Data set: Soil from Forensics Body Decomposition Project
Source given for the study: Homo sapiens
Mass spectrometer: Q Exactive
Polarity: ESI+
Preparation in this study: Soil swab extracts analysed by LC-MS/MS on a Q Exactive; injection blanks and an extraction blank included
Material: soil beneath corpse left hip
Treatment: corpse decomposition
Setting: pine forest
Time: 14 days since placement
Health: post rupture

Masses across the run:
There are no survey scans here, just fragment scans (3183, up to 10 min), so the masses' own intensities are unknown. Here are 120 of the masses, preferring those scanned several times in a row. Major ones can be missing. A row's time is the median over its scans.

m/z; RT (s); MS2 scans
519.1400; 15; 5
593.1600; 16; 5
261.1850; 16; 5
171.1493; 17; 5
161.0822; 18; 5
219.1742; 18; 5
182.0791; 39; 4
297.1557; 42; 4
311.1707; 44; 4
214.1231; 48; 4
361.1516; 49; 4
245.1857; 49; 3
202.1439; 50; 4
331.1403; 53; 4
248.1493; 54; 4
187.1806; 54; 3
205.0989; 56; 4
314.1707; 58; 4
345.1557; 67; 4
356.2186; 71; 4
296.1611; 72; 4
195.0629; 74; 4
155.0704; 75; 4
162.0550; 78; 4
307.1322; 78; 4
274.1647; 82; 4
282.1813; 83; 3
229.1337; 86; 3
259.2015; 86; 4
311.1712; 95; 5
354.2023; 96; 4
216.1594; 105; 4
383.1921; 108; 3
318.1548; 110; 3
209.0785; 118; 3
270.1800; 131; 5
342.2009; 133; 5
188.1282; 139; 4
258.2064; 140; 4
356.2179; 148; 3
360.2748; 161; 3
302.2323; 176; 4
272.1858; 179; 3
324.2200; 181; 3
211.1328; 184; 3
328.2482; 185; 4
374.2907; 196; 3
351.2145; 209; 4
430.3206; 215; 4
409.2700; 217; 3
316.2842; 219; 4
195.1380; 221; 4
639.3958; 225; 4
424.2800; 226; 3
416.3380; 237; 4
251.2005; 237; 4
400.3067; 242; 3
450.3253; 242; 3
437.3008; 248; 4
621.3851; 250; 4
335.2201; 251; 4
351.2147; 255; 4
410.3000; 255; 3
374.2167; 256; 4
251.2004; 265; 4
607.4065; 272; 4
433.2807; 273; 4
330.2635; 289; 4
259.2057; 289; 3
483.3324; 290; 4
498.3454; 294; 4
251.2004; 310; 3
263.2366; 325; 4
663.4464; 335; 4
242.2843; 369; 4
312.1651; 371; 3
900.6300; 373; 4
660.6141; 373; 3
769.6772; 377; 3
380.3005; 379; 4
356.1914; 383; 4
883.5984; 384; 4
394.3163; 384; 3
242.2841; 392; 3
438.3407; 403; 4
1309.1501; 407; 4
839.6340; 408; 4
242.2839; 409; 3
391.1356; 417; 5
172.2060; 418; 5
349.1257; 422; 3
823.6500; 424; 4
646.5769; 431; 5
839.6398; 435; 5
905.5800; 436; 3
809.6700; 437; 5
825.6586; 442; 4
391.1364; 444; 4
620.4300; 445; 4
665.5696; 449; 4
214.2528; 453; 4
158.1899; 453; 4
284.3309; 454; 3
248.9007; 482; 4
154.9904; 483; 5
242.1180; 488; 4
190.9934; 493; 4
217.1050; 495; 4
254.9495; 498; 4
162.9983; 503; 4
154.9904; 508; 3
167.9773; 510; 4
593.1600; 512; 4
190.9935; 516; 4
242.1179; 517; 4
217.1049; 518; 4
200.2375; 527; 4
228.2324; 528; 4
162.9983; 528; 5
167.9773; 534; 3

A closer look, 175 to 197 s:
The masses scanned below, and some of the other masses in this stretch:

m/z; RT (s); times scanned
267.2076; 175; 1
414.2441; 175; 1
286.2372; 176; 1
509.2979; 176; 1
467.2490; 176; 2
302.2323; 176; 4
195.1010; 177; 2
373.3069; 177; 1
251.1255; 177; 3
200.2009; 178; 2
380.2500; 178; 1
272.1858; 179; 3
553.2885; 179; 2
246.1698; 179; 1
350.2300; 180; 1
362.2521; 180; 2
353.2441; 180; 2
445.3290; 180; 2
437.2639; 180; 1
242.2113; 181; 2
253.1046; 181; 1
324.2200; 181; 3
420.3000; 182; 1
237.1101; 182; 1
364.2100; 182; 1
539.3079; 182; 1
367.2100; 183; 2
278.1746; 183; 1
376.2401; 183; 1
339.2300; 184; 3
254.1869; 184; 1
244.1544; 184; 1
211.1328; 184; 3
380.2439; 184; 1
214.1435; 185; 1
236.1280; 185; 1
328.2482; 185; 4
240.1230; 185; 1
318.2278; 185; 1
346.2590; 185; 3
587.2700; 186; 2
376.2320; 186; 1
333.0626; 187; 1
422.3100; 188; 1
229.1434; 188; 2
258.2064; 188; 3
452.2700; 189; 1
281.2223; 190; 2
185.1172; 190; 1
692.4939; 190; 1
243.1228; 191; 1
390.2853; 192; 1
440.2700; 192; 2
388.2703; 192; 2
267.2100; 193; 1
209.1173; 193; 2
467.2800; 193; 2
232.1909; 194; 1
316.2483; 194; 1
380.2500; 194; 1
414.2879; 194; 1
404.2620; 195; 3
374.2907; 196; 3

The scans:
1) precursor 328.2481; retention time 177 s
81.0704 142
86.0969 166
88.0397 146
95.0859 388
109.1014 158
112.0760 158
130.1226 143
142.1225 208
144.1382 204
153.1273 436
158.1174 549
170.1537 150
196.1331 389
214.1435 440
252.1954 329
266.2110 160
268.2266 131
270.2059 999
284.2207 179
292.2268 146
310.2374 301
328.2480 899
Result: Ion formula C18H34NO4+; adduct and structure open. (p = 0.99).
Peak assignments: m/z 81.0704 C6H9+ | m/z 86.0969 C5H12N+ | m/z 88.0397 C3H6NO2+ | m/z 95.0859 C7H11+ | m/z 109.1014 C8H13+ | m/z 112.0760 C6H10NO+ | m/z 130.1226 C7H16NO+ | m/z 142.1225 C8H16NO+ | m/z 144.1382 C8H18NO+ | m/z 153.1273 C10H17O+ | m/z 158.1174 C8H16NO2+ | m/z 170.1537 C10H20NO+ | m/z 196.1331 C11H18NO2+ | m/z 214.1435 C11H20NO3+ | m/z 252.1954 C15H26NO2+ (loss of C3H8O2) | m/z 266.2110 C16H28NO2+ (loss of C2H6O2) | m/z 268.2266 C16H30NO2+ (loss of C2H4O2) | m/z 270.2059 C15H28NO3+ (loss of C3H6O) | m/z 292.2268 C18H30NO2+ (loss of 2 H2O) | m/z 310.2374 C18H32NO3+ (loss of H2O) | m/z 328.2480 precursor

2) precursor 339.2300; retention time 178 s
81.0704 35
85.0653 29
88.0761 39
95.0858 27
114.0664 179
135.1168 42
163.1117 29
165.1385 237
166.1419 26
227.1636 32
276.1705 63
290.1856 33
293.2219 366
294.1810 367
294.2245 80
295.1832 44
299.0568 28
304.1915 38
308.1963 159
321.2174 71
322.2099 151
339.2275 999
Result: By mass alone: 165.1385 C10H17N2+, 163.1117 C11H15O+, 135.1168 C10H15+, 114.0664 C4H8N3O+, 95.0858 C7H11+, 88.0761 C4H10NO+, 85.0653 C5H9O+, 81.0704 C6H9+. No formula scored well. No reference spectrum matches.

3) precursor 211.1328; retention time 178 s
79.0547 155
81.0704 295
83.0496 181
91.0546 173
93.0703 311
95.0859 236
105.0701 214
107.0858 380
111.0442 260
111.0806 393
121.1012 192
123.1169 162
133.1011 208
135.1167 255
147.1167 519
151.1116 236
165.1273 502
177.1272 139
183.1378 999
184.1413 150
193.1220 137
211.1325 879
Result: Ion formula C12H19O3+; adduct and structure open. Possibly formed in the source. (p = 1.00).
Peak assignments: m/z 79.0547 C6H7+ | m/z 81.0704 C6H9+ | m/z 83.0496 C5H7O+ | m/z 91.0546 C7H7+ | m/z 93.0703 C7H9+ | m/z 95.0859 C7H11+ | m/z 105.0701 C8H9+ | m/z 107.0858 C8H11+ | m/z 111.0442 C6H7O2+ | m/z 111.0806 C7H11O+ | m/z 123.1169 C9H15+ (loss of C3H4O3) | m/z 135.1167 C10H15+ (loss of C2H4O3) | m/z 147.1167 C11H15+ (loss of CH2O2 + H2O) | m/z 151.1116 C10H15O+ (loss of C2H4O2) | m/z 165.1273 C11H17O+ (loss of CH2O2) | m/z 183.1378 C11H19O2+ (loss of CO) | m/z 193.1220 C12H17O2+ (loss of H2O) | m/z 211.1325 precursor

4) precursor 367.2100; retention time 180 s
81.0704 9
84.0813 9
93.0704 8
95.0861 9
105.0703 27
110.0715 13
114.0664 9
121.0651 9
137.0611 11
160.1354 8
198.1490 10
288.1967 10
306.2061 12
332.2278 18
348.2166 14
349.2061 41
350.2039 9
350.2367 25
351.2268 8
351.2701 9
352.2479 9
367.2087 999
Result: By mass alone: 121.0651 C8H9O+, 114.0664 C4H8N3O+, 110.0715 C5H8N3+, 105.0703 C8H9+, 95.0861 C7H11+, 93.0704 C7H9+, 84.0813 C5H10N+, 81.0704 C6H9+. Often a marker: 110.0715 (histidine immonium), 84.0813 (lysine or pipecolate immonium); isomers are possible. No formula scored well. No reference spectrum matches.

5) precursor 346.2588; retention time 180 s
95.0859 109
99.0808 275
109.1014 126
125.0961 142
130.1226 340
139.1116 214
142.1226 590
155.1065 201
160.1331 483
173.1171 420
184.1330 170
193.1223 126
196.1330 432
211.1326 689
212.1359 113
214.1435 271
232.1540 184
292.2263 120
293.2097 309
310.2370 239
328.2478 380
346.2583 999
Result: Likely formula C18H35NO5 ([M+H]+, ion C18H36NO5+). (p = 0.86).
Peak assignments: m/z 95.0859 C7H11+ | m/z 99.0808 C6H11O+ | m/z 109.1014 C8H13+ | m/z 130.1226 C7H16NO+ | m/z 139.1116 C9H15O+ | m/z 142.1226 C8H16NO+ | m/z 155.1065 C9H15O2+ | m/z 160.1331 C8H18NO2+ | m/z 173.1171 C9H17O3+ | m/z 184.1330 C10H18NO2+ | m/z 214.1435 C11H20NO3+ | m/z 232.1540 C11H22NO4+ | m/z 310.2370 C18H32NO3+ (loss of 2 H2O) | m/z 328.2478 C18H34NO4+ (loss of H2O) | m/z 346.2583 precursor

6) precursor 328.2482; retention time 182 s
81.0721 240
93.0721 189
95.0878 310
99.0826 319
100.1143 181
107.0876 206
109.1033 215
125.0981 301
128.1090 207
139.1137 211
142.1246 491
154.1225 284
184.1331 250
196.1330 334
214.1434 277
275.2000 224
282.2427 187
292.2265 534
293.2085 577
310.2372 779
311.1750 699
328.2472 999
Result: Ion formula C18H34NO4+; adduct and structure open.

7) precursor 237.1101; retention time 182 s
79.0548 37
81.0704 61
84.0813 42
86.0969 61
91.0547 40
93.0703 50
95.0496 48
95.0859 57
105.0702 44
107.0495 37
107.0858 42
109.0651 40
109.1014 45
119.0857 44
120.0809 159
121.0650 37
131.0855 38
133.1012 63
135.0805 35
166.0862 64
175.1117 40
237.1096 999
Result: By mass alone: 131.0855 C10H11+, 120.0809 C8H10N+, 109.1014 C8H13+, 109.0651 C7H9O+, 107.0858 C8H11+, 95.0859 C7H11+, 95.0496 C6H7O+, 93.0703 C7H9+, 86.0969 C5H12N+, 84.0813 C5H10N+, 81.0704 C6H9+, 79.0548 C6H7+. Often a marker: 120.0809 (phenylalanine immonium), 86.0969 (leucine or isoleucine immonium), 84.0813 (lysine or pipecolate immonium); isomers are possible. No formula scored well. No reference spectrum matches.

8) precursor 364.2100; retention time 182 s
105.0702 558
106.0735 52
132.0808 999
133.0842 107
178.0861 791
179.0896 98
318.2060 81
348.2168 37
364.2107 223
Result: Tentative composition C20H30NO5+. (p = 0.63).
Peak assignments: m/z 105.0702 C8H9+ | m/z 132.0808 C9H10N+ | m/z 178.0861 C10H12NO2+ | m/z 318.2060 C19H28NO3+ (loss of CH2O2) | m/z 364.2107 precursor

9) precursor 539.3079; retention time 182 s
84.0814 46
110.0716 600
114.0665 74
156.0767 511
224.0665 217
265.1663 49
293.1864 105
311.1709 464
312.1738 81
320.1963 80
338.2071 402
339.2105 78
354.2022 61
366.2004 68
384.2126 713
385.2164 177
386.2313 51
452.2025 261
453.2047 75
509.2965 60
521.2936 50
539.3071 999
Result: By mass alone: 156.0767 C6H10N3O2+, 114.0665 C4H8N3O+, 110.0716 C5H8N3+, 84.0814 C5H10N+. Often a marker: 110.0716 (histidine immonium); isomers are possible. Candidate ion formulas, none certain: C26H43N4O8+, score 0.26. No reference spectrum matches.

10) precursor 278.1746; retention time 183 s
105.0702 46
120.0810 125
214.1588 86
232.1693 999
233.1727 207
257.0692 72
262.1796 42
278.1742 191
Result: Likely formula C16H23NO3 ([M+H]+, ion C16H24NO3+). (p = 0.96).
Peak assignments: m/z 105.0702 C8H9+ | m/z 120.0810 C8H10N+ | m/z 214.1588 C15H20N+ (loss of CH2O2 + H2O) | m/z 232.1693 C15H22NO+ (loss of CH2O2) | m/z 278.1742 precursor
Structure candidates for C16H23NO3 [M+H]+, most likely first: CCCCCC(=O)CNC(Cc1ccccc1)C(=O)O (in silico), p=0.18 | none of these, p=0.82

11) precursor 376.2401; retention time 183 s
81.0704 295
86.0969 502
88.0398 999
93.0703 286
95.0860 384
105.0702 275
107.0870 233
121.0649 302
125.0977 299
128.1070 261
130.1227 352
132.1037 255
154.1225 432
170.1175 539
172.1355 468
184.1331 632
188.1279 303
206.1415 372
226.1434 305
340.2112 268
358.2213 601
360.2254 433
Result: By mass alone: 130.1227 C7H16NO+, 128.1070 C7H14NO+, 121.0649 C8H9O+, 105.0702 C8H9+, 95.0860 C7H11+, 93.0703 C7H9+, 88.0398 C3H6NO2+, 86.0969 C5H12N+, 81.0704 C6H9+. Often a marker: 86.0969 (leucine or isoleucine immonium); isomers are possible. No formula scored well. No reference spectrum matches.

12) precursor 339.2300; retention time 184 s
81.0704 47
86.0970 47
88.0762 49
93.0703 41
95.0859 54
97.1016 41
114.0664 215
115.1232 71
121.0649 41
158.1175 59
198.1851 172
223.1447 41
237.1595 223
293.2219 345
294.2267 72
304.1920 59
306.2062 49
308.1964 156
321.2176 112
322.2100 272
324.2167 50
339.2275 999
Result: By mass alone: 121.0649 C8H9O+, 115.1232 C6H15N2+, 114.0664 C4H8N3O+, 97.1016 C7H13+, 95.0859 C7H11+, 93.0703 C7H9+, 88.0762 C4H10NO+, 86.0970 C5H12N+, 81.0704 C6H9+. No formula scored well. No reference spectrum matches.

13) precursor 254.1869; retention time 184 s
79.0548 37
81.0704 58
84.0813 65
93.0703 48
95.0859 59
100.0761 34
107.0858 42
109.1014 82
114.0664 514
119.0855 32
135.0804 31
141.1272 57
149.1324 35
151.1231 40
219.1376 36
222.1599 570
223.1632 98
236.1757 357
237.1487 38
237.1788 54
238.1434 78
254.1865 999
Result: Tentative composition C13H24N3O2+. The call may need more than this one scan. (p = 0.57).
Peak assignments: m/z 79.0548 C6H7+ | m/z 81.0704 C6H9+ | m/z 84.0813 C5H10N+ | m/z 93.0703 C7H9+ | m/z 95.0859 C7H11+ | m/z 100.0761 C5H10NO+ | m/z 107.0858 C8H11+ | m/z 109.1014 C8H13+ | m/z 114.0664 C4H8N3O+ | m/z 119.0855 C9H11+ | m/z 135.0804 C9H11O+ | m/z 141.1272 C9H17O+ | m/z 149.1324 C11H17+ | m/z 151.1231 C9H15N2+ | m/z 222.1599 C12H20N3O+ (loss of CH4O) | m/z 236.1757 C13H22N3O+ (loss of H2O) | m/z 254.1865 precursor

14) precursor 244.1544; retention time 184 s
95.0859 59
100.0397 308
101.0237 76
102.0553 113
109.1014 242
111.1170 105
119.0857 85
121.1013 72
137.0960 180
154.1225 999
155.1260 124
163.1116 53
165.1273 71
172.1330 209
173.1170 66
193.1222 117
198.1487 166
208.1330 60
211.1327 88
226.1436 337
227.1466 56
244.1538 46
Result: Ion formula C12H22NO4+; adduct and structure open. (p = 0.99).
Peak assignments: m/z 95.0859 C7H11+ | m/z 100.0397 C4H6NO2+ | m/z 101.0237 C4H5O3+ | m/z 102.0553 C4H8NO2+ | m/z 109.1014 C8H13+ | m/z 111.1170 C8H15+ | m/z 119.0857 C9H11+ | m/z 137.0960 C9H13O+ | m/z 154.1225 C9H16NO+ (loss of C3H6O3) | m/z 163.1116 C11H15O+ | m/z 165.1273 C11H17O+ (loss of CH5NO3) | m/z 172.1330 C9H18NO2+ (loss of C3H4O2) | m/z 173.1170 C9H17O3+ (loss of C3H5NO) | m/z 198.1487 C11H20NO2+ (loss of CH2O2) | m/z 208.1330 C12H18NO2+ (loss of 2 H2O) | m/z 226.1436 C12H20NO3+ (loss of H2O) | m/z 244.1538 precursor

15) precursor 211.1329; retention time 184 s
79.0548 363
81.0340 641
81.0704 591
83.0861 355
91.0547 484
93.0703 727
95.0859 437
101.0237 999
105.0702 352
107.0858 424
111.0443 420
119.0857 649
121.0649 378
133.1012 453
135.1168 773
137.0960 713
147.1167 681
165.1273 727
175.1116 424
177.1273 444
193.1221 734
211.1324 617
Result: Ion formula C12H19O3+; adduct and structure open. (p = 1.00).
Peak assignments: m/z 79.0548 C6H7+ | m/z 81.0340 C5H5O+ | m/z 81.0704 C6H9+ | m/z 83.0861 C6H11+ | m/z 91.0547 C7H7+ | m/z 93.0703 C7H9+ | m/z 95.0859 C7H11+ | m/z 101.0237 C4H5O3+ | m/z 105.0702 C8H9+ | m/z 107.0858 C8H11+ | m/z 111.0443 C6H7O2+ | m/z 119.0857 C9H11+ (loss of C3H8O3) | m/z 121.0649 C8H9O+ (loss of C4H10O2) | m/z 135.1168 C10H15+ (loss of C2H4O3) | m/z 137.0960 C9H13O+ (loss of C3H6O2) | m/z 147.1167 C11H15+ (loss of CH2O2 + H2O) | m/z 165.1273 C11H17O+ (loss of CH2O2) | m/z 175.1116 C12H15O+ (loss of 2 H2O) | m/z 193.1221 C12H17O2+ (loss of H2O) | m/z 211.1324 precursor

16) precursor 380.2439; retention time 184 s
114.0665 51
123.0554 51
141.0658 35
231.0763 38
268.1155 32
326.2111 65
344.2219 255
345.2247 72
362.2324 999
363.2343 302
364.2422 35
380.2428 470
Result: Ion formula C21H34NO5+; adduct and structure open. (p = 0.99).
Peak assignments: m/z 326.2111 C21H28NO2+ (loss of 3 H2O) | m/z 344.2219 C21H30NO3+ (loss of 2 H2O) | m/z 362.2324 C21H32NO4+ (loss of H2O) | m/z 380.2428 precursor

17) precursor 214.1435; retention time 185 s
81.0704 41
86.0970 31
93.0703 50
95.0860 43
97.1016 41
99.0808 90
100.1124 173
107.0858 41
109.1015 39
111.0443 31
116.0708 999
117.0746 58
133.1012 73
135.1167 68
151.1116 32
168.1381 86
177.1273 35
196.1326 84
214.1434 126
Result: Ion formula C11H20NO3+; adduct and structure open. (p = 1.00).
Peak assignments: m/z 81.0704 C6H9+ | m/z 93.0703 C7H9+ | m/z 95.0860 C7H11+ | m/z 97.1016 C7H13+ | m/z 99.0808 C6H11O+ | m/z 100.1124 C6H14N+ | m/z 107.0858 C8H11+ | m/z 116.0708 C5H10NO2+ (loss of C6H10O) | m/z 135.1167 C10H15+ (loss of CH5NO3) | m/z 168.1381 C10H18NO+ (loss of CH2O2) | m/z 196.1326 C11H18NO2+ (loss of H2O) | m/z 214.1434 precursor

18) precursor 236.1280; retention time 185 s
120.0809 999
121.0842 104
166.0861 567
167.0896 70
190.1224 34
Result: Neutral formula C13H17NO3 ([M+H]+); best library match Phe-C4:0, SMILES CCCC(=O)NC(Cc1ccccc1)C(=O)O.
Peak assignments: m/z 120.0809 C8H10N+ phenylalanine immonium | m/z 166.0861 C9H12NO2+ (loss of C4H6O) | m/z 190.1224 C12H16NO+ (loss of CH2O2)

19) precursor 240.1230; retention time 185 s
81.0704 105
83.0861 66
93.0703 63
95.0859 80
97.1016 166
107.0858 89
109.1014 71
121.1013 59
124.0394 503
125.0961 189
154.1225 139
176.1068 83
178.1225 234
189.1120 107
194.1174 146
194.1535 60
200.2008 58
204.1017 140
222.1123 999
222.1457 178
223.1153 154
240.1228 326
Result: Likely formula C12H17NO4 ([M+H]+, ion C12H18NO4+). (p = 0.96).
Peak assignments: m/z 81.0704 C6H9+ | m/z 83.0861 C6H11+ | m/z 93.0703 C7H9+ | m/z 95.0859 C7H11+ | m/z 97.1016 C7H13+ | m/z 107.0858 C8H11+ | m/z 109.1014 C8H13+ | m/z 124.0394 C6H6NO2+ | m/z 154.1225 C9H16NO+ (loss of C3H2O3) | m/z 176.1068 C11H14NO+ (loss of CH2O2 + H2O) | m/z 178.1225 C11H16NO+ (loss of CH2O3) | m/z 194.1174 C11H16NO2+ (loss of CH2O2) | m/z 204.1017 C12H14NO2+ (loss of 2 H2O) | m/z 222.1123 C12H16NO3+ (loss of H2O) | m/z 240.1228 precursor
Structure candidates for C12H17NO4 [M+H]+, most likely first: 8-(2,5-dioxopyrrol-1-yl)octanoic acid, O=C(O)CCCCCCCN1C(=O)C=CC1=O, p=0.12 | O=C(O)CCCCCCCC(=O)c1ncco1 (in silico), p=0.05 | none of these, p=0.83

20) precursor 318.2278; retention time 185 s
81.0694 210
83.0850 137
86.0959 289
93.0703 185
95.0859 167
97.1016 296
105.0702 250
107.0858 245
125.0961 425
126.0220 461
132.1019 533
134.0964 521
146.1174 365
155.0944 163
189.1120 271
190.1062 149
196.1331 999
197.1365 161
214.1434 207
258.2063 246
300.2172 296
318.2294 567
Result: Precursor loses H2O to 300.2172, C2H4O2 to 258.2063. Candidate ion formulas, none certain: C16H32NO5+, score 0.86. If right, neutral C16H31NO5, [M+H]+. Assuming C16H32NO5+: fragments: 300.2172 C16H30NO4+, 258.2063 C14H28NO3+, 214.1434 C11H20NO3+, 189.1120 C9H17O4+, 146.1174 C7H16NO2+, 134.0964 C9H12N+, 132.1019 C6H14NO2+, 107.0858 C8H11+, 105.0702 C8H9+, 97.1016 C7H13+, 95.0859 C7H11+, 93.0703 C7H9+, 86.0959 C5H12N+, 83.0850 C6H11+, 81.0694 C6H9+. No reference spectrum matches.

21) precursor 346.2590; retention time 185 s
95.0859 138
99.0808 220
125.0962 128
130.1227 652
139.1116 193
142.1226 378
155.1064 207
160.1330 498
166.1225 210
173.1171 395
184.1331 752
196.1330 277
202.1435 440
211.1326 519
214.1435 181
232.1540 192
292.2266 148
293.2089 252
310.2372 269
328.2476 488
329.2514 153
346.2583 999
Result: Tentative composition C18H36NO5+. Another ion of the same compound would help confirm this. (p = 0.71).
Peak assignments: m/z 95.0859 C7H11+ | m/z 99.0808 C6H11O+ | m/z 130.1227 C7H16NO+ | m/z 139.1116 C9H15O+ | m/z 142.1226 C8H16NO+ | m/z 155.1064 C9H15O2+ | m/z 160.1330 C8H18NO2+ | m/z 166.1225 C10H16NO+ | m/z 173.1171 C9H17O3+ | m/z 184.1331 C10H18NO2+ | m/z 202.1435 C10H20NO3+ | m/z 214.1435 C11H20NO3+ | m/z 232.1540 C11H22NO4+ | m/z 292.2266 C18H30NO2+ (loss of 3 H2O) | m/z 310.2372 C18H32NO3+ (loss of 2 H2O) | m/z 328.2476 C18H34NO4+ (loss of H2O) | m/z 346.2583 precursor

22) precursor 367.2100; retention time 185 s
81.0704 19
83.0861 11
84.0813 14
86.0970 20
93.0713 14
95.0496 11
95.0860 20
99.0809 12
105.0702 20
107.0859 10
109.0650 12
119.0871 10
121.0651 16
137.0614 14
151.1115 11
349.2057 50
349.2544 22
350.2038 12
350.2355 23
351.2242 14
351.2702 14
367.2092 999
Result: By mass alone: 121.0651 C8H9O+, 109.0650 C7H9O+, 107.0859 C8H11+, 105.0702 C8H9+, 99.0809 C6H11O+, 95.0860 C7H11+, 95.0496 C6H7O+, 86.0970 C5H12N+, 84.0813 C5H10N+, 83.0861 C6H11+, 81.0704 C6H9+. Often a marker: 86.0970 (leucine or isoleucine immonium), 84.0813 (lysine or pipecolate immonium); isomers are possible. No formula scored well. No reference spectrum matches.

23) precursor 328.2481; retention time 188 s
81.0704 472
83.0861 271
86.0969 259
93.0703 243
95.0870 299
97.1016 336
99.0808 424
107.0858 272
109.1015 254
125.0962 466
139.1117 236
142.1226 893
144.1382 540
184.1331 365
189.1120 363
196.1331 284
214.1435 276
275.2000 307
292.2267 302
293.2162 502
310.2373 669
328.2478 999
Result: Ion formula C18H34NO4+; adduct and structure open. (p = 0.98).
Peak assignments: m/z 81.0704 C6H9+ | m/z 83.0861 C6H11+ | m/z 86.0969 C5H12N+ | m/z 93.0703 C7H9+ | m/z 97.1016 C7H13+ | m/z 99.0808 C6H11O+ | m/z 107.0858 C8H11+ | m/z 109.1015 C8H13+ | m/z 139.1117 C9H15O+ | m/z 142.1226 C8H16NO+ | m/z 144.1382 C8H18NO+ | m/z 184.1331 C10H18NO2+ | m/z 189.1120 C9H17O4+ | m/z 196.1331 C11H18NO2+ | m/z 214.1435 C11H20NO3+ | m/z 275.2000 C18H27O2+ (loss of 2 H2O + NH3) | m/z 292.2267 C18H30NO2+ (loss of 2 H2O) | m/z 310.2373 C18H32NO3+ (loss of H2O) | m/z 328.2478 precursor

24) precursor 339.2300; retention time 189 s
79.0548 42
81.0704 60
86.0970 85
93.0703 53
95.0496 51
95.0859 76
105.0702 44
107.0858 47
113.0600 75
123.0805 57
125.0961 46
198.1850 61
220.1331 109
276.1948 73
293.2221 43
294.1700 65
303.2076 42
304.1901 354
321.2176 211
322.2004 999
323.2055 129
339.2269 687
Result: By mass alone: 123.0805 C8H11O+, 113.0600 C6H9O2+, 95.0859 C7H11+, 95.0496 C6H7O+, 93.0703 C7H9+, 86.0970 C5H12N+, 81.0704 C6H9+. No formula scored well. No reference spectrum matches.

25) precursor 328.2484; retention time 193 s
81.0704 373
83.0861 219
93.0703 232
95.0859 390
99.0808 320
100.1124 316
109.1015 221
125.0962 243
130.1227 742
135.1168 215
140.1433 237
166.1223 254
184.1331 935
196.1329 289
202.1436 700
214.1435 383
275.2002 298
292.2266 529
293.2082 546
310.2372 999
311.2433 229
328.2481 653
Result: Ion formula C18H34NO4+; adduct and structure open. (p = 0.99).
Peak assignments: m/z 81.0704 C6H9+ | m/z 83.0861 C6H11+ | m/z 93.0703 C7H9+ | m/z 95.0859 C7H11+ | m/z 99.0808 C6H11O+ | m/z 100.1124 C6H14N+ | m/z 109.1015 C8H13+ | m/z 130.1227 C7H16NO+ | m/z 135.1168 C10H15+ | m/z 140.1433 C9H18N+ | m/z 166.1223 C10H16NO+ | m/z 184.1331 C10H18NO2+ | m/z 196.1329 C11H18NO2+ | m/z 202.1436 C10H20NO3+ | m/z 214.1435 C11H20NO3+ | m/z 275.2002 C18H27O2+ (loss of 2 H2O + NH3) | m/z 292.2266 C18H30NO2+ (loss of 2 H2O) | m/z 310.2372 C18H32NO3+ (loss of H2O) | m/z 328.2481 precursor

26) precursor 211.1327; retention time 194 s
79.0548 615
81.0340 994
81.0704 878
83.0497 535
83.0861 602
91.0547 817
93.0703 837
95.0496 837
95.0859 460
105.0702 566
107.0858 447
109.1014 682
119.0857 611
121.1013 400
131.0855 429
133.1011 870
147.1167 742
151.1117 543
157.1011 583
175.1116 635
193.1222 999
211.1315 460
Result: Ion formula C12H19O3+; adduct and structure open. (p = 1.00).
Peak assignments: m/z 79.0548 C6H7+ | m/z 81.0340 C5H5O+ | m/z 81.0704 C6H9+ | m/z 83.0497 C5H7O+ | m/z 83.0861 C6H11+ | m/z 91.0547 C7H7+ | m/z 93.0703 C7H9+ | m/z 95.0496 C6H7O+ | m/z 95.0859 C7H11+ | m/z 105.0702 C8H9+ | m/z 107.0858 C8H11+ | m/z 109.1014 C8H13+ | m/z 119.0857 C9H11+ (loss of C3H8O3) | m/z 131.0855 C10H11+ | m/z 147.1167 C11H15+ (loss of CH2O2 + H2O) | m/z 151.1117 C10H15O+ (loss of C2H4O2) | m/z 157.1011 C12H13+ (loss of 3 H2O) | m/z 175.1116 C12H15O+ (loss of 2 H2O) | m/z 193.1222 C12H17O2+ (loss of H2O) | m/z 211.1315 precursor

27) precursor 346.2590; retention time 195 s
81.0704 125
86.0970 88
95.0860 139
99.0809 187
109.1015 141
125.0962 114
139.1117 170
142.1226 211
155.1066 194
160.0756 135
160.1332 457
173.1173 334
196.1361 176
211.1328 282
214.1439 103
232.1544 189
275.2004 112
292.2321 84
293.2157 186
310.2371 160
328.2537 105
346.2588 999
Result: Likely formula C18H35NO5 ([M+H]+, ion C18H36NO5+). (p = 0.86).
Peak assignments: m/z 81.0704 C6H9+ | m/z 86.0970 C5H12N+ | m/z 95.0860 C7H11+ | m/z 99.0809 C6H11O+ | m/z 109.1015 C8H13+ | m/z 139.1117 C9H15O+ | m/z 142.1226 C8H16NO+ | m/z 155.1066 C9H15O2+ | m/z 160.0756 C10H10NO+ | m/z 160.1332 C8H18NO2+ | m/z 173.1173 C9H17O3+ | m/z 214.1439 C11H20NO3+ | m/z 232.1544 C11H22NO4+ | m/z 275.2004 C18H27O2+ | m/z 310.2371 C18H32NO3+ (loss of 2 H2O) | m/z 346.2588 precursor

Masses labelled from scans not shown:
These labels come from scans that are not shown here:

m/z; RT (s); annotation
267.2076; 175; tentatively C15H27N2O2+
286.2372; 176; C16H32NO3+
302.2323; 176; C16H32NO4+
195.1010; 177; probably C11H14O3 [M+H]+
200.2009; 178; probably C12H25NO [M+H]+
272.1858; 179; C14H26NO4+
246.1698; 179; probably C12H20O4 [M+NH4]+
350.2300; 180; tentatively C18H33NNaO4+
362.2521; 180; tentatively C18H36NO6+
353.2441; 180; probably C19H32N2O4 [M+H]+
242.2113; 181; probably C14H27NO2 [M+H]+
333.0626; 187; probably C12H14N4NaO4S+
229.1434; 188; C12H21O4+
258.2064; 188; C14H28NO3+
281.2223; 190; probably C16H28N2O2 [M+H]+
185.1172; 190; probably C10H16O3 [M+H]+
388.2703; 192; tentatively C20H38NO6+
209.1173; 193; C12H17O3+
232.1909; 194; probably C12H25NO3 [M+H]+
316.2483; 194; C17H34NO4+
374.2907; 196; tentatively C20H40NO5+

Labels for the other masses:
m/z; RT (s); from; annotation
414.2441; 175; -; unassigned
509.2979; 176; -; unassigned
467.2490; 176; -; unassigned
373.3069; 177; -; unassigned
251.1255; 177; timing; probably [M+Na]+ of the molecule that gives 246.1698 (C12H20O4)
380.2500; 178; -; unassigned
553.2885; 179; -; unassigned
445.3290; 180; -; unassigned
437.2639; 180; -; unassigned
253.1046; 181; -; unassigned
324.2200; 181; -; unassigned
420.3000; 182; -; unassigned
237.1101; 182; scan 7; unassigned
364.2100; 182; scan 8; tentatively C20H30NO5+
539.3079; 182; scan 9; unassigned
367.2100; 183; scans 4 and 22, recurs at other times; unassigned (perhaps background, or a peak's tail)
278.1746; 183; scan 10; probably C16H23NO3 [M+H]+
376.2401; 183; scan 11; unassigned
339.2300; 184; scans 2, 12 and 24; unassigned
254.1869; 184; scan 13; tentatively C13H24N3O2+
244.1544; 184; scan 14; C12H22NO4+
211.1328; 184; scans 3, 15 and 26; C12H19O3+
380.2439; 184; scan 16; C21H34NO5+
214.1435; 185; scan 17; C11H20NO3+
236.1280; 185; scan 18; putatively Phe-C4:0, C13H17NO3 [M+H]+
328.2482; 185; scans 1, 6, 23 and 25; C18H34NO4+
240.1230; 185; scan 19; probably C12H17NO4 [M+H]+
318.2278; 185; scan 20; unassigned
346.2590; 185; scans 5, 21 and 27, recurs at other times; probably C18H35NO5 [M+H]+ (perhaps background, or a peak's tail)
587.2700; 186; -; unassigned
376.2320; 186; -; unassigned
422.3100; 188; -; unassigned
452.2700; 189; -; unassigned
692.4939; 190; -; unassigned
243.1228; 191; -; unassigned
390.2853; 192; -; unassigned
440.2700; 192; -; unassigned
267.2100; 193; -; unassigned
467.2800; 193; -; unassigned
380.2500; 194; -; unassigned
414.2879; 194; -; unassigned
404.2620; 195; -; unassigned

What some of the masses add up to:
- At 179 s, 2 masses probably come from one molecule, C12H20O4: 246.1698 [M+NH4]+ and 251.1255 [M+Na]+.